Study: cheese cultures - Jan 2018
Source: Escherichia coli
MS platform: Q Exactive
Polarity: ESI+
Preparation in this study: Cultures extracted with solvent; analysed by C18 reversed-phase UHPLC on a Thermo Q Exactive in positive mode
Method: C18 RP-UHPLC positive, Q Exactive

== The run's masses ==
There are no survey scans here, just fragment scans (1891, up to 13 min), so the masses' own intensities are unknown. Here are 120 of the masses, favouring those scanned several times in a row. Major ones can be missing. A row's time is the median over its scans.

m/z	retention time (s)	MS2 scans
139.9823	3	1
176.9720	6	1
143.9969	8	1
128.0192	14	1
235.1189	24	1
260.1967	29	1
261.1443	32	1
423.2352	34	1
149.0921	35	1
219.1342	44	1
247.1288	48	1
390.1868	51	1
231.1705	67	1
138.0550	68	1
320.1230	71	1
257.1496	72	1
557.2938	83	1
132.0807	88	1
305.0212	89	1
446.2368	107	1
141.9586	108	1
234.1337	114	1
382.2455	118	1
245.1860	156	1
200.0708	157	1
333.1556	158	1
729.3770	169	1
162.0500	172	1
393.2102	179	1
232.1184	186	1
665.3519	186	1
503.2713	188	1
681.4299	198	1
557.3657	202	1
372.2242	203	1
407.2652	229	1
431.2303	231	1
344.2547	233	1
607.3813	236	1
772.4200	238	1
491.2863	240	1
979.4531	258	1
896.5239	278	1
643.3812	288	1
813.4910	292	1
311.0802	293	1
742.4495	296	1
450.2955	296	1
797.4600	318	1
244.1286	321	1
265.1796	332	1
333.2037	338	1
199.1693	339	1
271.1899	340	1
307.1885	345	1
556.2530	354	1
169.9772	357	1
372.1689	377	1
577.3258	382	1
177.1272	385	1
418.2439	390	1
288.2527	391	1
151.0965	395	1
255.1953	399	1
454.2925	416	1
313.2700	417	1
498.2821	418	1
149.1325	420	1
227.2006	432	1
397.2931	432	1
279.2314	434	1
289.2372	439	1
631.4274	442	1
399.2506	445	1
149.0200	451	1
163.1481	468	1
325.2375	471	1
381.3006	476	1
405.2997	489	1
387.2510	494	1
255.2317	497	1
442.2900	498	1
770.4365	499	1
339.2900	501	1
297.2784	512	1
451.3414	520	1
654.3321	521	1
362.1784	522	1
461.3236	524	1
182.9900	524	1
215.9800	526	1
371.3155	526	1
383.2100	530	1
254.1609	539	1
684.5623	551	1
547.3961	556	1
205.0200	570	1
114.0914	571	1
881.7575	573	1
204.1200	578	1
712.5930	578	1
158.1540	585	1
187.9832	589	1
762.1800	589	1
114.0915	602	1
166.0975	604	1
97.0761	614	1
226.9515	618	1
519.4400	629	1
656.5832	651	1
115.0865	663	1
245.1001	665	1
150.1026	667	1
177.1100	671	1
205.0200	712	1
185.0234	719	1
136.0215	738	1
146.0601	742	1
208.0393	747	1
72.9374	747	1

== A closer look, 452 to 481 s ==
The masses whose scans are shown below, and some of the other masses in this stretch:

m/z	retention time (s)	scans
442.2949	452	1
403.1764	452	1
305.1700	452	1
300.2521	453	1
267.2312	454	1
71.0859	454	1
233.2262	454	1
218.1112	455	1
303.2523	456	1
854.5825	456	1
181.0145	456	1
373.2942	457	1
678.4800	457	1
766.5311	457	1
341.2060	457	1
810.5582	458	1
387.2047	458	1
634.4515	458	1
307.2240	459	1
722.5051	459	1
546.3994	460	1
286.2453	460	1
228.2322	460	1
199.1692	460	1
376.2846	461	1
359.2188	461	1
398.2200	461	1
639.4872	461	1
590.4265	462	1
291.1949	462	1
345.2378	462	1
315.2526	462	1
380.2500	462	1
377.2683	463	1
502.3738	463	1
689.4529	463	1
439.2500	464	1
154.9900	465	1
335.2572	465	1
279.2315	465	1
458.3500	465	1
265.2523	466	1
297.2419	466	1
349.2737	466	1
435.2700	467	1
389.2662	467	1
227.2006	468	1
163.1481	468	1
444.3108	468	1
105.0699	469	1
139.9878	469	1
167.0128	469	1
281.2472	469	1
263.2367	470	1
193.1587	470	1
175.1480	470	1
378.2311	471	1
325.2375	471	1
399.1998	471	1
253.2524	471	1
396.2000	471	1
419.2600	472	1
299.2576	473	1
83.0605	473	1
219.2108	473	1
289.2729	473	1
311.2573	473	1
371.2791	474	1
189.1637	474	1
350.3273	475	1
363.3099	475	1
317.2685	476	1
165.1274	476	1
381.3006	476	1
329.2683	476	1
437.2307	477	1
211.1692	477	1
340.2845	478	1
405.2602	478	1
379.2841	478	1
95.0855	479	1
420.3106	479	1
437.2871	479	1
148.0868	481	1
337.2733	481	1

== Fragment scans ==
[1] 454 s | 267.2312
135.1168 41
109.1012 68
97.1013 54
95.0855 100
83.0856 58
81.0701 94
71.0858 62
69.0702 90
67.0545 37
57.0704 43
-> Low-mass fragments fit 135.1168 C10H15+, 109.1012 C8H13+, 97.1013 C7H13+, 95.0855 C7H11+, 83.0856 C6H11+, 81.0701 C6H9+, 71.0858 C5H11+, 69.0702 C5H9+, 67.0545 C5H7+, 57.0704 C4H9+. Formula: undetermined. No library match.

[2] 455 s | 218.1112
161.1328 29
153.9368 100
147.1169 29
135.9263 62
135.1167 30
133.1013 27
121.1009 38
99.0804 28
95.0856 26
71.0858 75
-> Low-mass fragments fit 147.1169 C11H15+. Formula: undetermined. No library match.

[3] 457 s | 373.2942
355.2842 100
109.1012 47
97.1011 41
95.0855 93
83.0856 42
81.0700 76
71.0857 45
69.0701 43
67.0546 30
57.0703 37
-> Likely the lipid MG 18:1;O (C21H40O5, [M+H]+).
Peaks:
- 57.0703 C4H9+
- 67.0546 C5H7+
- 69.0701 C5H9+
- 71.0857 C5H11+
- 81.0700 C6H9+
- 83.0856 C6H11+
- 95.0855 C7H11+
- 97.1011 C7H13+
- 109.1012 C8H13+
- 355.2842 C21H39O4+ loss of H2O

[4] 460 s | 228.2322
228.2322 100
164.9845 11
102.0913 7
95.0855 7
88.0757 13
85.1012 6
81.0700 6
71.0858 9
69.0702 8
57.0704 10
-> [M+H]+ of C14H29NO; a weak lead is Tetradecanamide, CCCCCCCCCCCCCC(N)=O or something close to it.
Peaks:
- 57.0704 C4H9+
- 69.0702 C5H9+
- 71.0858 C5H11+
- 81.0700 C6H9+
- 85.1012 C6H13+
- 88.0757 C4H10NO+
- 95.0855 C7H11+
- 102.0913 C5H12NO+
- 228.2322 precursor

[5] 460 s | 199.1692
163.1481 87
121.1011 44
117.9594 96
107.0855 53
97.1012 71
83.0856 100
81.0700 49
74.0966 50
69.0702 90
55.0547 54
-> [M+H]+ of C12H22O2; a weak lead is 5-Dodecanolide, CCCCCCCC1CCCC(=O)O1 or something close to it.
Candidates for C12H22O2 [M+H]+, with the chance of each:
- 14% 5-Dodecanolide, CCCCCCCC1CCCC(=O)O1
- 8% gamma-Dodecalactone, CCCCCCCCC1CCC(=O)O1
- 5% 5-heptyl-3-methyloxolan-2-one, CCCCCCCC1CC(C)C(=O)O1
- 5% 7-Hexyloxepan-2-one, CCCCCCC1CCCCC(=O)O1
- 68% none of these
Peaks:
- 55.0547 C4H7+
- 69.0702 C5H9+
- 81.0700 C6H9+
- 83.0856 C6H11+
- 97.1012 C7H13+
- 107.0855 C8H11+
- 121.1011 C9H13+
- 163.1481 C12H19+ loss of 2 H2O

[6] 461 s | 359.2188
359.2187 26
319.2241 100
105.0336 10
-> Formula candidates: C20H32NaO4+ 0.19. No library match.

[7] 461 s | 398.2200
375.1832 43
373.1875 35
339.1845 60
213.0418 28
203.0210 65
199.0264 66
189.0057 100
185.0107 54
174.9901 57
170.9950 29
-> Formula: undetermined. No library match.

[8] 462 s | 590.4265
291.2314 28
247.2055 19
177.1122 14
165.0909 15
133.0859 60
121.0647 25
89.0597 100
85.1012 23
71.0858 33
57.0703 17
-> [M+NH4]+ of C31H56O9; a weak lead is CCCCCCCCCc1ccc(OCCOCCOCCOCCOCCOCCOCCOCCO)cc1 or something close to it. Likely class: Phenol ethers.
Candidates for C31H56O9 [M+NH4]+, with the chance of each:
- 30% CCCCCCCCCc1ccc(OCCOCCOCCOCCOCCOCCOCCOCCO)cc1
- 20% CCCCCCC(C)(C)c1ccc(OCCOCCOCCOCCOCCOCCOCCOCCO)cc1
- 50% none of these
Peaks:
- 57.0703 C4H9+
- 71.0858 C5H11+
- 85.1012 C6H13+
- 121.0647 C8H9O+
- 165.0909 C10H13O2+
- 247.2055 C17H27O+
- 291.2314 C19H31O2+

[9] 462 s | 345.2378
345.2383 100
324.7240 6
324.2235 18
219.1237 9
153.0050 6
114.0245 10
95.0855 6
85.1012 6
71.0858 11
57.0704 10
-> Low-mass fragments fit 95.0855 C7H11+, 85.1012 C6H13+, 71.0858 C5H11+, 57.0704 C4H9+. Formula: undetermined. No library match.

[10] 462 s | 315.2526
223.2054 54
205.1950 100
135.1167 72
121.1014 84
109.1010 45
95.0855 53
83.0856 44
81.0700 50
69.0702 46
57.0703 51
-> C18H35O4+; most likely C18H34O4 as [M+H]+. No structure assigned.
Peaks:
- 57.0703 C4H9+
- 69.0702 C5H9+
- 81.0700 C6H9+
- 83.0856 C6H11+
- 95.0855 C7H11+
- 109.1010 C8H13+
- 121.1014 C9H13+
- 135.1167 C10H15+
- 205.1950 C15H25+
- 223.2054 C15H27O+ loss of C3H8O3

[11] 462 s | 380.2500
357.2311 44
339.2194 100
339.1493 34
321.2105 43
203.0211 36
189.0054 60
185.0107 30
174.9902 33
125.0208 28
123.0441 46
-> Low-mass fragments fit 123.0441 C7H7O2+. Formula: undetermined. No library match.

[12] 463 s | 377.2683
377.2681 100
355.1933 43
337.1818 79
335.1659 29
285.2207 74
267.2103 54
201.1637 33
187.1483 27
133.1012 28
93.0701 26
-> Composition C23H37O4+; not identified further.
Peaks:
- 93.0701 C7H9+
- 133.1012 C10H13+
- 187.1483 C14H19+
- 201.1637 C15H21+
- 267.2103 C20H27+
- 285.2207 C20H29O+ loss of C3H8O3
- 377.2681 precursor

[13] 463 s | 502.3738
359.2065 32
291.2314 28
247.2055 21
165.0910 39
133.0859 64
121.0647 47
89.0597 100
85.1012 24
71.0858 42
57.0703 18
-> C27H52NO7+; most likely C27H48O7 as [M+NH4]+. No structure assigned. Likely class: Benzene and substituted derivatives.
Candidates for C27H48O7 [M+NH4]+, with the chance of each:
- 21% CCCCCCC(C)(C)c1ccc(OCCOCCOCCOCCOCCOCCO)cc1
- 14% CCCCCCCCCc1ccc(OCCOCCOCCOCCOCCOCCO)cc1
- 65% none of these
Peaks:
- 57.0703 C4H9+
- 71.0858 C5H11+
- 85.1012 C6H13+
- 121.0647 C8H9O+
- 165.0910 C10H13O2+
- 247.2055 C17H27O+
- 359.2065 C18H31O7+

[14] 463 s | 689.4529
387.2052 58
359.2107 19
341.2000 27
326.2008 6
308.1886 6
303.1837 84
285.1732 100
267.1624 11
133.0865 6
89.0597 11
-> Low-mass fragments fit 133.0865 C6H13O3+, 89.0597 C4H9O2+. Formula: undetermined. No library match.

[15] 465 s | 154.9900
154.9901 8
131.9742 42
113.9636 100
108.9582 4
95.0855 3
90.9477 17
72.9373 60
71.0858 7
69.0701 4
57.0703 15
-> Likely inorganic or metal-containing ion.

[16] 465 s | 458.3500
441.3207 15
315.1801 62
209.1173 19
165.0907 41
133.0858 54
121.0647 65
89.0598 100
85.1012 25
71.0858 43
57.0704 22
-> C25H48NO6+; most likely C25H44O6 as [M+NH4]+. No structure assigned. Likely class: Benzene and substituted derivatives.
Candidates for C25H44O6 [M+NH4]+, with the chance of each:
- 28% CCCCCCC(C)(C)c1ccc(OCCOCCOCCOCCOCCO)cc1
- 14% CCCCCCCCCc1ccc(OCCOCCOCCOCCOCCO)cc1
- 58% none of these
Peaks:
- 57.0704 C4H9+
- 71.0858 C5H11+
- 85.1012 C6H13+
- 121.0647 C8H9O+
- 165.0907 C10H13O2+
- 209.1173 C12H17O3+
- 315.1801 C16H27O6+
- 441.3207 C25H45O6+ loss of NH3

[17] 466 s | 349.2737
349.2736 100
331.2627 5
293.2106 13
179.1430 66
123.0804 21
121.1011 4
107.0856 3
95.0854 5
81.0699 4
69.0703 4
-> [M+H]+ of C22H36O3; a weak lead is 12,15-Epoxy-13,14-dimethyleicosa-10,12,14-trienoic acid, CCCCCc1oc(C=CCCCCCCCCC(=O)O)c(C)c1C or something close to it.
Candidates for C22H36O3 [M+H]+, with the chance of each:
- 47% 12,15-Epoxy-13,14-dimethyleicosa-10,12,14-trienoic acid, CCCCCc1oc(C=CCCCCCCCCC(=O)O)c(C)c1C
- 53% none of these
Peaks:
- 69.0703 C5H9+
- 81.0699 C6H9+
- 95.0854 C7H11+
- 107.0856 C8H11+
- 121.1011 C9H13+
- 123.0804 C8H11O+
- 179.1430 C12H19O+
- 293.2106 C18H29O3+ loss of C4H8
- 331.2627 C22H35O2+ loss of H2O
- 349.2736 precursor

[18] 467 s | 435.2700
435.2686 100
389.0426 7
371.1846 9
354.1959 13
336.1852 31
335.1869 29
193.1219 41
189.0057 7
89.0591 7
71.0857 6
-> Low-mass fragments fit 89.0591 C4H9O2+, 71.0857 C5H11+. Formula: undetermined. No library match.

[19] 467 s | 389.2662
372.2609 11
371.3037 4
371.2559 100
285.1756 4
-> Tentative composition C22H38NaO4+. Another ion of the same compound would help confirm this.
Peaks:
- 371.2559 C22H36NaO3+ loss of H2O

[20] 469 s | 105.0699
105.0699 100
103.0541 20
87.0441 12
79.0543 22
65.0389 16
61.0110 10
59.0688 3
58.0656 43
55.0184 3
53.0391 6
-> Composition C8H9+; not identified further. A better scan would help confirm this.

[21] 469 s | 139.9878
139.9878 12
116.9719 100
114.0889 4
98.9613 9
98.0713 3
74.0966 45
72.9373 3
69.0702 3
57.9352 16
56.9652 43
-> Likely inorganic or metal-containing ion.

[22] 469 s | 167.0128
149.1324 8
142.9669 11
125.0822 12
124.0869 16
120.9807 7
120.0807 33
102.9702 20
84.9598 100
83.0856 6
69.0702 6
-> Reads as calcium adduct ion (CaC5H7N2O2+). A better scan would help confirm this.

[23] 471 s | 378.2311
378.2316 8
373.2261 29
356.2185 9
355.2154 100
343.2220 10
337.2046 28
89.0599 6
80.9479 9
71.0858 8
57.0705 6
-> Low-mass fragments fit 89.0599 C4H9O2+, 71.0858 C5H11+, 57.0705 C4H9+. Formula: undetermined. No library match.

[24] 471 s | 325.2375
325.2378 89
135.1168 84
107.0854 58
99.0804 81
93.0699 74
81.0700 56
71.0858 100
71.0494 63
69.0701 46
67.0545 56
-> Low-mass fragments fit 135.1168 C10H15+, 107.0854 C8H11+, 99.0804 C6H11O+, 93.0699 C7H9+, 81.0700 C6H9+, 71.0858 C5H11+, 71.0494 C4H7O+, 69.0701 C5H9+, 67.0545 C5H7+. Formula: undetermined. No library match.

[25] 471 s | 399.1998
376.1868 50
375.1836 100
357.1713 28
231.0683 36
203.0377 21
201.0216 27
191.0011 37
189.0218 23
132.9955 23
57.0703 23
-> Tentative composition C18H32NaO8+. This spectrum alone may not be enough to confirm it. Much of the strong signal is not assigned to this ion.

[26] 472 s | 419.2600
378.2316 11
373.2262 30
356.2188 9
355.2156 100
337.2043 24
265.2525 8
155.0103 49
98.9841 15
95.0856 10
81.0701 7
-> Low-mass fragments fit 95.0856 C7H11+, 81.0701 C6H9+. Formula: undetermined. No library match.

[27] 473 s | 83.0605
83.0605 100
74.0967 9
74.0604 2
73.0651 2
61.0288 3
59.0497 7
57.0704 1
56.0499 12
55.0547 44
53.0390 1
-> C4H7N2+; most likely C4H6N2 as [M+H]+. No structure assigned.

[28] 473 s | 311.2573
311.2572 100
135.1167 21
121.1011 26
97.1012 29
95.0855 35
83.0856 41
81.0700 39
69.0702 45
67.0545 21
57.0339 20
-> Composition C19H35O3+; not identified further. Likely class: Glycerolipids.
Peaks:
- 57.0339 C3H5O+
- 67.0545 C5H7+
- 69.0702 C5H9+
- 81.0700 C6H9+
- 83.0856 C6H11+
- 95.0855 C7H11+
- 97.1012 C7H13+
- 121.1011 C9H13+
- 135.1167 C10H15+
- 311.2572 precursor

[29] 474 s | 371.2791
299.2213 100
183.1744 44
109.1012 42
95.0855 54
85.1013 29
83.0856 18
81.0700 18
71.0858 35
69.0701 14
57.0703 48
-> Tentative composition C21H39O5+.
Peaks:
- 57.0703 C4H9+
- 69.0701 C5H9+
- 71.0858 C5H11+
- 81.0700 C6H9+
- 83.0856 C6H11+
- 85.1013 C6H13+
- 95.0855 C7H11+
- 109.1012 C8H13+
- 183.1744 C12H23O+
- 299.2213 C17H31O4+ loss of C4H8O

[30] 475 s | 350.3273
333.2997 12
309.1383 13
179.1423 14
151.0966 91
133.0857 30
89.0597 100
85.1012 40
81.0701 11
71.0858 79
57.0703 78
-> [M+NH4]+ of C19H40O4; a weak lead is 2-[2-(2-tridecoxyethoxy)ethoxy]ethanol, CCCCCCCCCCCCCOCCOCCOCCO or something close to it. Likely class: Organooxygen compounds.
Peaks:
- 57.0703 C4H9+
- 71.0858 C5H11+
- 81.0701 C6H9+
- 85.1012 C6H13+
- 151.0966 C6H15O4+
- 179.1423 C12H19O+
- 333.2997 C19H41O4+ loss of NH3

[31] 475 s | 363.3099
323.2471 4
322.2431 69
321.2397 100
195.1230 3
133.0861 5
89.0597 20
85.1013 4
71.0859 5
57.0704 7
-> Composition C20H43O5+; not identified further. Much of the strong signal is not assigned to this ion.

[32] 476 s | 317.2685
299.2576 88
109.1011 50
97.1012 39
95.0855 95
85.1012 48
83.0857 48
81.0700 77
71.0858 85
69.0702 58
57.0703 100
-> A weak lead: MG 15:0, C18H36O4, [M+H]+.
Peaks:
- 57.0703 C4H9+
- 69.0702 C5H9+
- 71.0858 C5H11+
- 81.0700 C6H9+
- 83.0857 C6H11+
- 85.1012 C6H13+
- 95.0855 C7H11+
- 97.1012 C7H13+
- 109.1011 C8H13+
- 299.2576 C18H35O3+ loss of H2O

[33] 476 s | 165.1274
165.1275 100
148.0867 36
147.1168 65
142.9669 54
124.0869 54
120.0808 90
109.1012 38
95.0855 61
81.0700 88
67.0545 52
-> Mass differences fit H2O to 147.1168. Low-mass fragments fit 147.1168 C11H15+, 124.0869 C6H10N3+, 120.0808 C8H10N+, 109.1012 C8H13+, 95.0855 C7H11+, 81.0700 C6H9+, 67.0545 C5H7+. Formula: undetermined. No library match.

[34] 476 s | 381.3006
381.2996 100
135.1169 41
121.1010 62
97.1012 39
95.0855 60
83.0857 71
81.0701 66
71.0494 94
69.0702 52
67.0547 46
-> Tentative composition C23H41O4+.
Peaks:
- 67.0547 C5H7+
- 69.0702 C5H9+
- 71.0494 C4H7O+
- 81.0701 C6H9+
- 83.0857 C6H11+
- 95.0855 C7H11+
- 97.1012 C7H13+
- 121.1010 C9H13+
- 135.1169 C10H15+
- 381.2996 precursor

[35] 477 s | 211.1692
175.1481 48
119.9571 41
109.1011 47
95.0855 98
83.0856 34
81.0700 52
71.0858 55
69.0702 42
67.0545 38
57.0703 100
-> Mass differences fit 2 H2O to 175.1481. Low-mass fragments fit 109.1011 C8H13+, 95.0855 C7H11+, 83.0856 C6H11+, 81.0700 C6H9+, 71.0858 C5H11+, 69.0702 C5H9+, 67.0545 C5H7+, 57.0703 C4H9+. Formula: undetermined. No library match.

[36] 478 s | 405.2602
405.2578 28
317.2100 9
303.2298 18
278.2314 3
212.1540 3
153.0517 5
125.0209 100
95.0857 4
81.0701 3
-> Tentative composition C22H38NaO5+.
Peaks:
- 125.0209 C4H6NaO3+
- 153.0517 C6H10NaO3+
- 303.2298 C18H32NaO2+
- 405.2578 precursor

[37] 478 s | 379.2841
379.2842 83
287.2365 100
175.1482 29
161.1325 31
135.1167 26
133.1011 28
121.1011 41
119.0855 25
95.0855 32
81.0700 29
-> C23H39O4+; most likely C23H38O4 as [M+H]+. No structure assigned.
Peaks:
- 81.0700 C6H9+
- 95.0855 C7H11+
- 119.0855 C9H11+
- 121.1011 C9H13+
- 133.1011 C10H13+
- 135.1167 C10H15+
- 161.1325 C12H17+
- 175.1482 C13H19+
- 287.2365 C20H31O+ loss of C3H8O3
- 379.2842 precursor

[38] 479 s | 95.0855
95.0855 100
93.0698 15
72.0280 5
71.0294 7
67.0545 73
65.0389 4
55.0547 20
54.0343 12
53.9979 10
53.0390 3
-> Composition C7H11+; not identified further. A better scan would help confirm this.
Peaks:
- 55.0547 C4H7+ loss of C3H4
- 65.0389 C5H5+ loss of C2H6
- 67.0545 C5H7+ loss of C2H4
- 95.0855 precursor

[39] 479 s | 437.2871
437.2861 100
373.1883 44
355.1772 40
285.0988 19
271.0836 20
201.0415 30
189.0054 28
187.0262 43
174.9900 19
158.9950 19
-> Composition C23H42NaO6+; not identified further. Another ion of the same compound would help confirm this. Much of the strong signal is not assigned to this ion.

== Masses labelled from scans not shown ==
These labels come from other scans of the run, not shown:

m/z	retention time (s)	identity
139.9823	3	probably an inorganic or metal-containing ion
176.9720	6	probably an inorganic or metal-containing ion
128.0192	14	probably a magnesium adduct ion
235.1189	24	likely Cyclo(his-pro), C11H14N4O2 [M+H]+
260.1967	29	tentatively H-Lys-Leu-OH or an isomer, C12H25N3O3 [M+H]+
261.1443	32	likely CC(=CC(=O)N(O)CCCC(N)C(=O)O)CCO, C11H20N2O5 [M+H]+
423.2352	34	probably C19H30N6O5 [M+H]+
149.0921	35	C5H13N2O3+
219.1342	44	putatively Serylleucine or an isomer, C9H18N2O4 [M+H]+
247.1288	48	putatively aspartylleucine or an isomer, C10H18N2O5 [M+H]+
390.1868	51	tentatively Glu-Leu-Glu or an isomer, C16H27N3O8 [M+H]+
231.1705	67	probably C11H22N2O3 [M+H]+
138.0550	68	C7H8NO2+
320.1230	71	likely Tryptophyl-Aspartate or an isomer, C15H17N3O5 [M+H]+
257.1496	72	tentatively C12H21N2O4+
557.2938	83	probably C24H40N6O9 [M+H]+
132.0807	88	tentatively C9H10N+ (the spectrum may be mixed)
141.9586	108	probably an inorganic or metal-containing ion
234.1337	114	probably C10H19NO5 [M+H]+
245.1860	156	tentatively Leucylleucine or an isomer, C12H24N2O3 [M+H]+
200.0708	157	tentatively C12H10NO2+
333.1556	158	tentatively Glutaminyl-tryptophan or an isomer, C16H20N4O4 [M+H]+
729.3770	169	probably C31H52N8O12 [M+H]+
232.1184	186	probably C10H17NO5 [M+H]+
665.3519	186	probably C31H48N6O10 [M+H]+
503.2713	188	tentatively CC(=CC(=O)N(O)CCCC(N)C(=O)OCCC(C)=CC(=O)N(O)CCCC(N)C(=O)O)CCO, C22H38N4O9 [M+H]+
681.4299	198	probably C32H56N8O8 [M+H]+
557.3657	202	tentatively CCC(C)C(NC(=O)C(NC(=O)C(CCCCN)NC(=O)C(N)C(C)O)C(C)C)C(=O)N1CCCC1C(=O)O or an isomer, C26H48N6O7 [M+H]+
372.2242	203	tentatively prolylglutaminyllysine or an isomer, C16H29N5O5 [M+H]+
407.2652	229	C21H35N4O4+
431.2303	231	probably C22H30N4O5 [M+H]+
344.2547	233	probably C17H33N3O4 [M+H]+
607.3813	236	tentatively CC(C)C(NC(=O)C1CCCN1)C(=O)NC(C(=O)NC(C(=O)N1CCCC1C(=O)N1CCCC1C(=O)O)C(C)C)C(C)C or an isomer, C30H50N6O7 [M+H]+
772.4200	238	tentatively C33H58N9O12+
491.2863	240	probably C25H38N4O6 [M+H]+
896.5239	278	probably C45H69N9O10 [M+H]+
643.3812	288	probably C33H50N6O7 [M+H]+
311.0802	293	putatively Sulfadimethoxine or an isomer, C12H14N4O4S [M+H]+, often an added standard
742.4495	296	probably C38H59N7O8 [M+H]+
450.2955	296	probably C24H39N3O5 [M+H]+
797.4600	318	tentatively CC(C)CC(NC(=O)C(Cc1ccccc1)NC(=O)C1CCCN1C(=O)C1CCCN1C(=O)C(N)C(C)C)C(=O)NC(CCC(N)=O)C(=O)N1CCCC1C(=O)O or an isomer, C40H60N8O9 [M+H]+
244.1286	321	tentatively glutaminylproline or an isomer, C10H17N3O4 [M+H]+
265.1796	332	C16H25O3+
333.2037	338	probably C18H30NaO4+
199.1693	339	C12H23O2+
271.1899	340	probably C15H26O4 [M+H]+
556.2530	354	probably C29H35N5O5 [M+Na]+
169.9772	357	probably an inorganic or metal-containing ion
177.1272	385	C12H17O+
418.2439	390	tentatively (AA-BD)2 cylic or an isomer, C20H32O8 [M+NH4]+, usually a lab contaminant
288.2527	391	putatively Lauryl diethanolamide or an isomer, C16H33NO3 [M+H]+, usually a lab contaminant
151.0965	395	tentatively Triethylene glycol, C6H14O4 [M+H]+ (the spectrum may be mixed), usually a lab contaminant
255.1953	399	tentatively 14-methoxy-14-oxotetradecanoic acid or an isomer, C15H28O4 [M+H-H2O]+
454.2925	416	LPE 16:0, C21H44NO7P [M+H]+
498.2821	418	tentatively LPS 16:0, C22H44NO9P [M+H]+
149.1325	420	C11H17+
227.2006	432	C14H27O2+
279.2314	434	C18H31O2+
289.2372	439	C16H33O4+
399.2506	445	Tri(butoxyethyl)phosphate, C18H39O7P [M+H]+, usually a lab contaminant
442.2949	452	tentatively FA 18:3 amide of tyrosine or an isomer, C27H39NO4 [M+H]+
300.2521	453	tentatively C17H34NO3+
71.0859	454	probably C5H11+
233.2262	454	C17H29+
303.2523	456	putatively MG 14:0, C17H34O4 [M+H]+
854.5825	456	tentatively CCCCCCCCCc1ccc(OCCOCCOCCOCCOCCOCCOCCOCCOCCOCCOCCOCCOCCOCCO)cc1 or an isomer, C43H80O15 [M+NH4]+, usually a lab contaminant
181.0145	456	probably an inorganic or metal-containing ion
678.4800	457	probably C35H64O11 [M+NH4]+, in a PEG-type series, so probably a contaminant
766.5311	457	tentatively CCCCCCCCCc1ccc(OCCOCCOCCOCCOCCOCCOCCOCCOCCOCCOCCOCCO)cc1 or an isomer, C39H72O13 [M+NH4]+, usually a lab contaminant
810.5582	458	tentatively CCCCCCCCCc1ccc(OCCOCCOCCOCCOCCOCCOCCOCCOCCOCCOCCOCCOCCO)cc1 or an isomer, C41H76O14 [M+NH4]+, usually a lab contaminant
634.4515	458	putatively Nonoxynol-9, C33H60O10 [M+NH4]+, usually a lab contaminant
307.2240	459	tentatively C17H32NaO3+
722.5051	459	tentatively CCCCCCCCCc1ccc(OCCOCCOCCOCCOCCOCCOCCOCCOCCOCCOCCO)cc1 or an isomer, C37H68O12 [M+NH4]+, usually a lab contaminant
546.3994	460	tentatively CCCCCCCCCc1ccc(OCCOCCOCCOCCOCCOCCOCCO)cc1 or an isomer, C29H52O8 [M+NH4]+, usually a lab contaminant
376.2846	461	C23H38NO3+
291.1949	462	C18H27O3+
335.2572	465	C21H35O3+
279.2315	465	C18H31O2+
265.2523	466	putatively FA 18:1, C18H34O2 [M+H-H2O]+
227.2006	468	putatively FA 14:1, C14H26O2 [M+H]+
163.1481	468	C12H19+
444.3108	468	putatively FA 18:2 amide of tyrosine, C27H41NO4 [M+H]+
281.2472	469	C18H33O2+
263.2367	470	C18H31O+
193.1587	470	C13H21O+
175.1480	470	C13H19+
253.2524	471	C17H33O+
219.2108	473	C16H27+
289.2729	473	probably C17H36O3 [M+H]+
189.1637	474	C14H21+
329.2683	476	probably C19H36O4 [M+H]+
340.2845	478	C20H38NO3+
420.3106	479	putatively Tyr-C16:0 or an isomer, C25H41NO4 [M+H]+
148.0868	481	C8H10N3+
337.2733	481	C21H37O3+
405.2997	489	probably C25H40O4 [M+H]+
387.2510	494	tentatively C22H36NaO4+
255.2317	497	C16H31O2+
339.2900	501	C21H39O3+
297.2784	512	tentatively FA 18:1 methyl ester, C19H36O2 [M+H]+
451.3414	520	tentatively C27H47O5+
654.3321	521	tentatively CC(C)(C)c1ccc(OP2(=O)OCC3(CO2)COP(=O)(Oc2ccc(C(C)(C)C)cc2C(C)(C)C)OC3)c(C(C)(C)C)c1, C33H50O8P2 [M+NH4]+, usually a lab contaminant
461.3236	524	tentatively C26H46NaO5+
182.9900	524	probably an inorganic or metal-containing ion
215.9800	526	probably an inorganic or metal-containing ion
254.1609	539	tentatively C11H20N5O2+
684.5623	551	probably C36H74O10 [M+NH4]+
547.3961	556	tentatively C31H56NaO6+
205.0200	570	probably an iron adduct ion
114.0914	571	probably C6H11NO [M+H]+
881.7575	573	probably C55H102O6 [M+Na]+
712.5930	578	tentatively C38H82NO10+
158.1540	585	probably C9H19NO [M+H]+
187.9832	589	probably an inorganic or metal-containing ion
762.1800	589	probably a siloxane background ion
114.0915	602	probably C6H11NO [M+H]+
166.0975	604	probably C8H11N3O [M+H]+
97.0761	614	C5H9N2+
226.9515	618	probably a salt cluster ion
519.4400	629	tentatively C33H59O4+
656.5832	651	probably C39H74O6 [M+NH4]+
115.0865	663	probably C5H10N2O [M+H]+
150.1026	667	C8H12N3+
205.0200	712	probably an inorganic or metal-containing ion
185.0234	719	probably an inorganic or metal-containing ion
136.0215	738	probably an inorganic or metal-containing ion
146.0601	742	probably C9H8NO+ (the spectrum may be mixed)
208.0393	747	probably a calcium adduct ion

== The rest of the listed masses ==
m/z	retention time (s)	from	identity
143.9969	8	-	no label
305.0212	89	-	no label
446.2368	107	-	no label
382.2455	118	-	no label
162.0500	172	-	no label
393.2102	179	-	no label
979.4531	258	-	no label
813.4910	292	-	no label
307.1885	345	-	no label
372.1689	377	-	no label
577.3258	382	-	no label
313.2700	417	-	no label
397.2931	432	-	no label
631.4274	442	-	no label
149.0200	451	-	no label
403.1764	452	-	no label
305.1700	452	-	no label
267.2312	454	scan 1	no label
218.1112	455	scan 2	no label
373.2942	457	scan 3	likely MG 18:1;O, C21H40O5 [M+H]+
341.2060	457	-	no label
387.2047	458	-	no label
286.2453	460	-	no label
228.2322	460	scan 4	tentatively Tetradecanamide or an isomer, C14H29NO [M+H]+, usually a lab contaminant
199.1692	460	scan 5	tentatively 5-Dodecanolide or an isomer, C12H22O2 [M+H]+
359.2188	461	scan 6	no label
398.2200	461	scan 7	no label
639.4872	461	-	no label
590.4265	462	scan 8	tentatively CCCCCCCCCc1ccc(OCCOCCOCCOCCOCCOCCOCCOCCO)cc1 or an isomer, C31H56O9 [M+NH4]+, usually a lab contaminant
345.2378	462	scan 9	no label
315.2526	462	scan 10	probably C18H34O4 [M+H]+
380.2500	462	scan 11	no label
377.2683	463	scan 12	C23H37O4+
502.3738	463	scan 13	probably C27H48O7 [M+NH4]+, in a PEG-type series, so probably a contaminant
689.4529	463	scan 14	no label
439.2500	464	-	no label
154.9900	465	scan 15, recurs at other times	probably an inorganic or metal-containing ion (perhaps background, or a peak's tail)
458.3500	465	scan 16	probably C25H44O6 [M+NH4]+
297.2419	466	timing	probably [M+H-H2O]+ of the molecule that gives 315.2526 (C18H34O4)
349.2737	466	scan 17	tentatively 12,15-Epoxy-13,14-dimethyleicosa-10,12,14-trienoic acid or an isomer, C22H36O3 [M+H]+
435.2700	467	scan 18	no label
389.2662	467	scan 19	tentatively C22H38NaO4+
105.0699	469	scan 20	probably C8H9+
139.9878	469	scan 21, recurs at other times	probably an inorganic or metal-containing ion (perhaps background, or a peak's tail)
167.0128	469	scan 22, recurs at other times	probably a calcium adduct ion (perhaps background, or a peak's tail)
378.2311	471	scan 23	no label
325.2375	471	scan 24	no label
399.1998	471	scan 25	tentatively C18H32NaO8+ (the spectrum may be mixed)
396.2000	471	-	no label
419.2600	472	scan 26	no label
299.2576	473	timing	probably [M+H-H2O]+ of the molecule that gives 317.2685 (tentatively MG 15:0)
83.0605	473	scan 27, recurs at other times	probably C4H6N2 [M+H]+ (perhaps background, or a peak's tail)
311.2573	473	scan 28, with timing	probably [M+H-H2O]+ of the molecule that gives 329.2683 (C19H36O4)
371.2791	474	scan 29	tentatively C21H39O5+
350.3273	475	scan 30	tentatively 2-[2-(2-tridecoxyethoxy)ethoxy]ethanol or an isomer, C19H40O4 [M+NH4]+, usually a lab contaminant
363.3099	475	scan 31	probably C20H43O5+ (the spectrum may be mixed)
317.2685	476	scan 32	tentatively MG 15:0, C18H36O4 [M+H]+
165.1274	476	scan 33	no label
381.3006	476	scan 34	tentatively C23H41O4+
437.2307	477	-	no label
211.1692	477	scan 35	no label
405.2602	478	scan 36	tentatively C22H38NaO5+
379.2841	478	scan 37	probably C23H38O4 [M+H]+
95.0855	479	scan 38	probably C7H11+
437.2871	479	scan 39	probably C23H42NaO6+ (the spectrum may be mixed)
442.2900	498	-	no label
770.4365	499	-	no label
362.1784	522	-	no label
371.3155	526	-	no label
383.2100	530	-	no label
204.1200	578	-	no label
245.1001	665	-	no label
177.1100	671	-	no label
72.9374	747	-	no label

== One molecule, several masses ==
- At 462 s, 2 masses probably come from one molecule, C18H34O4: 315.2526 [M+H]+ and 297.2419 [M+H-H2O]+.
- At 476 s, 2 masses probably come from one molecule, tentatively MG 15:0 (C18H36O4): 317.2685 [M+H]+ and 299.2576 [M+H-H2O]+.
- At 476 s, 2 masses probably come from one molecule, C19H36O4: 329.2683 [M+H]+ and 311.2573 [M+H-H2O]+.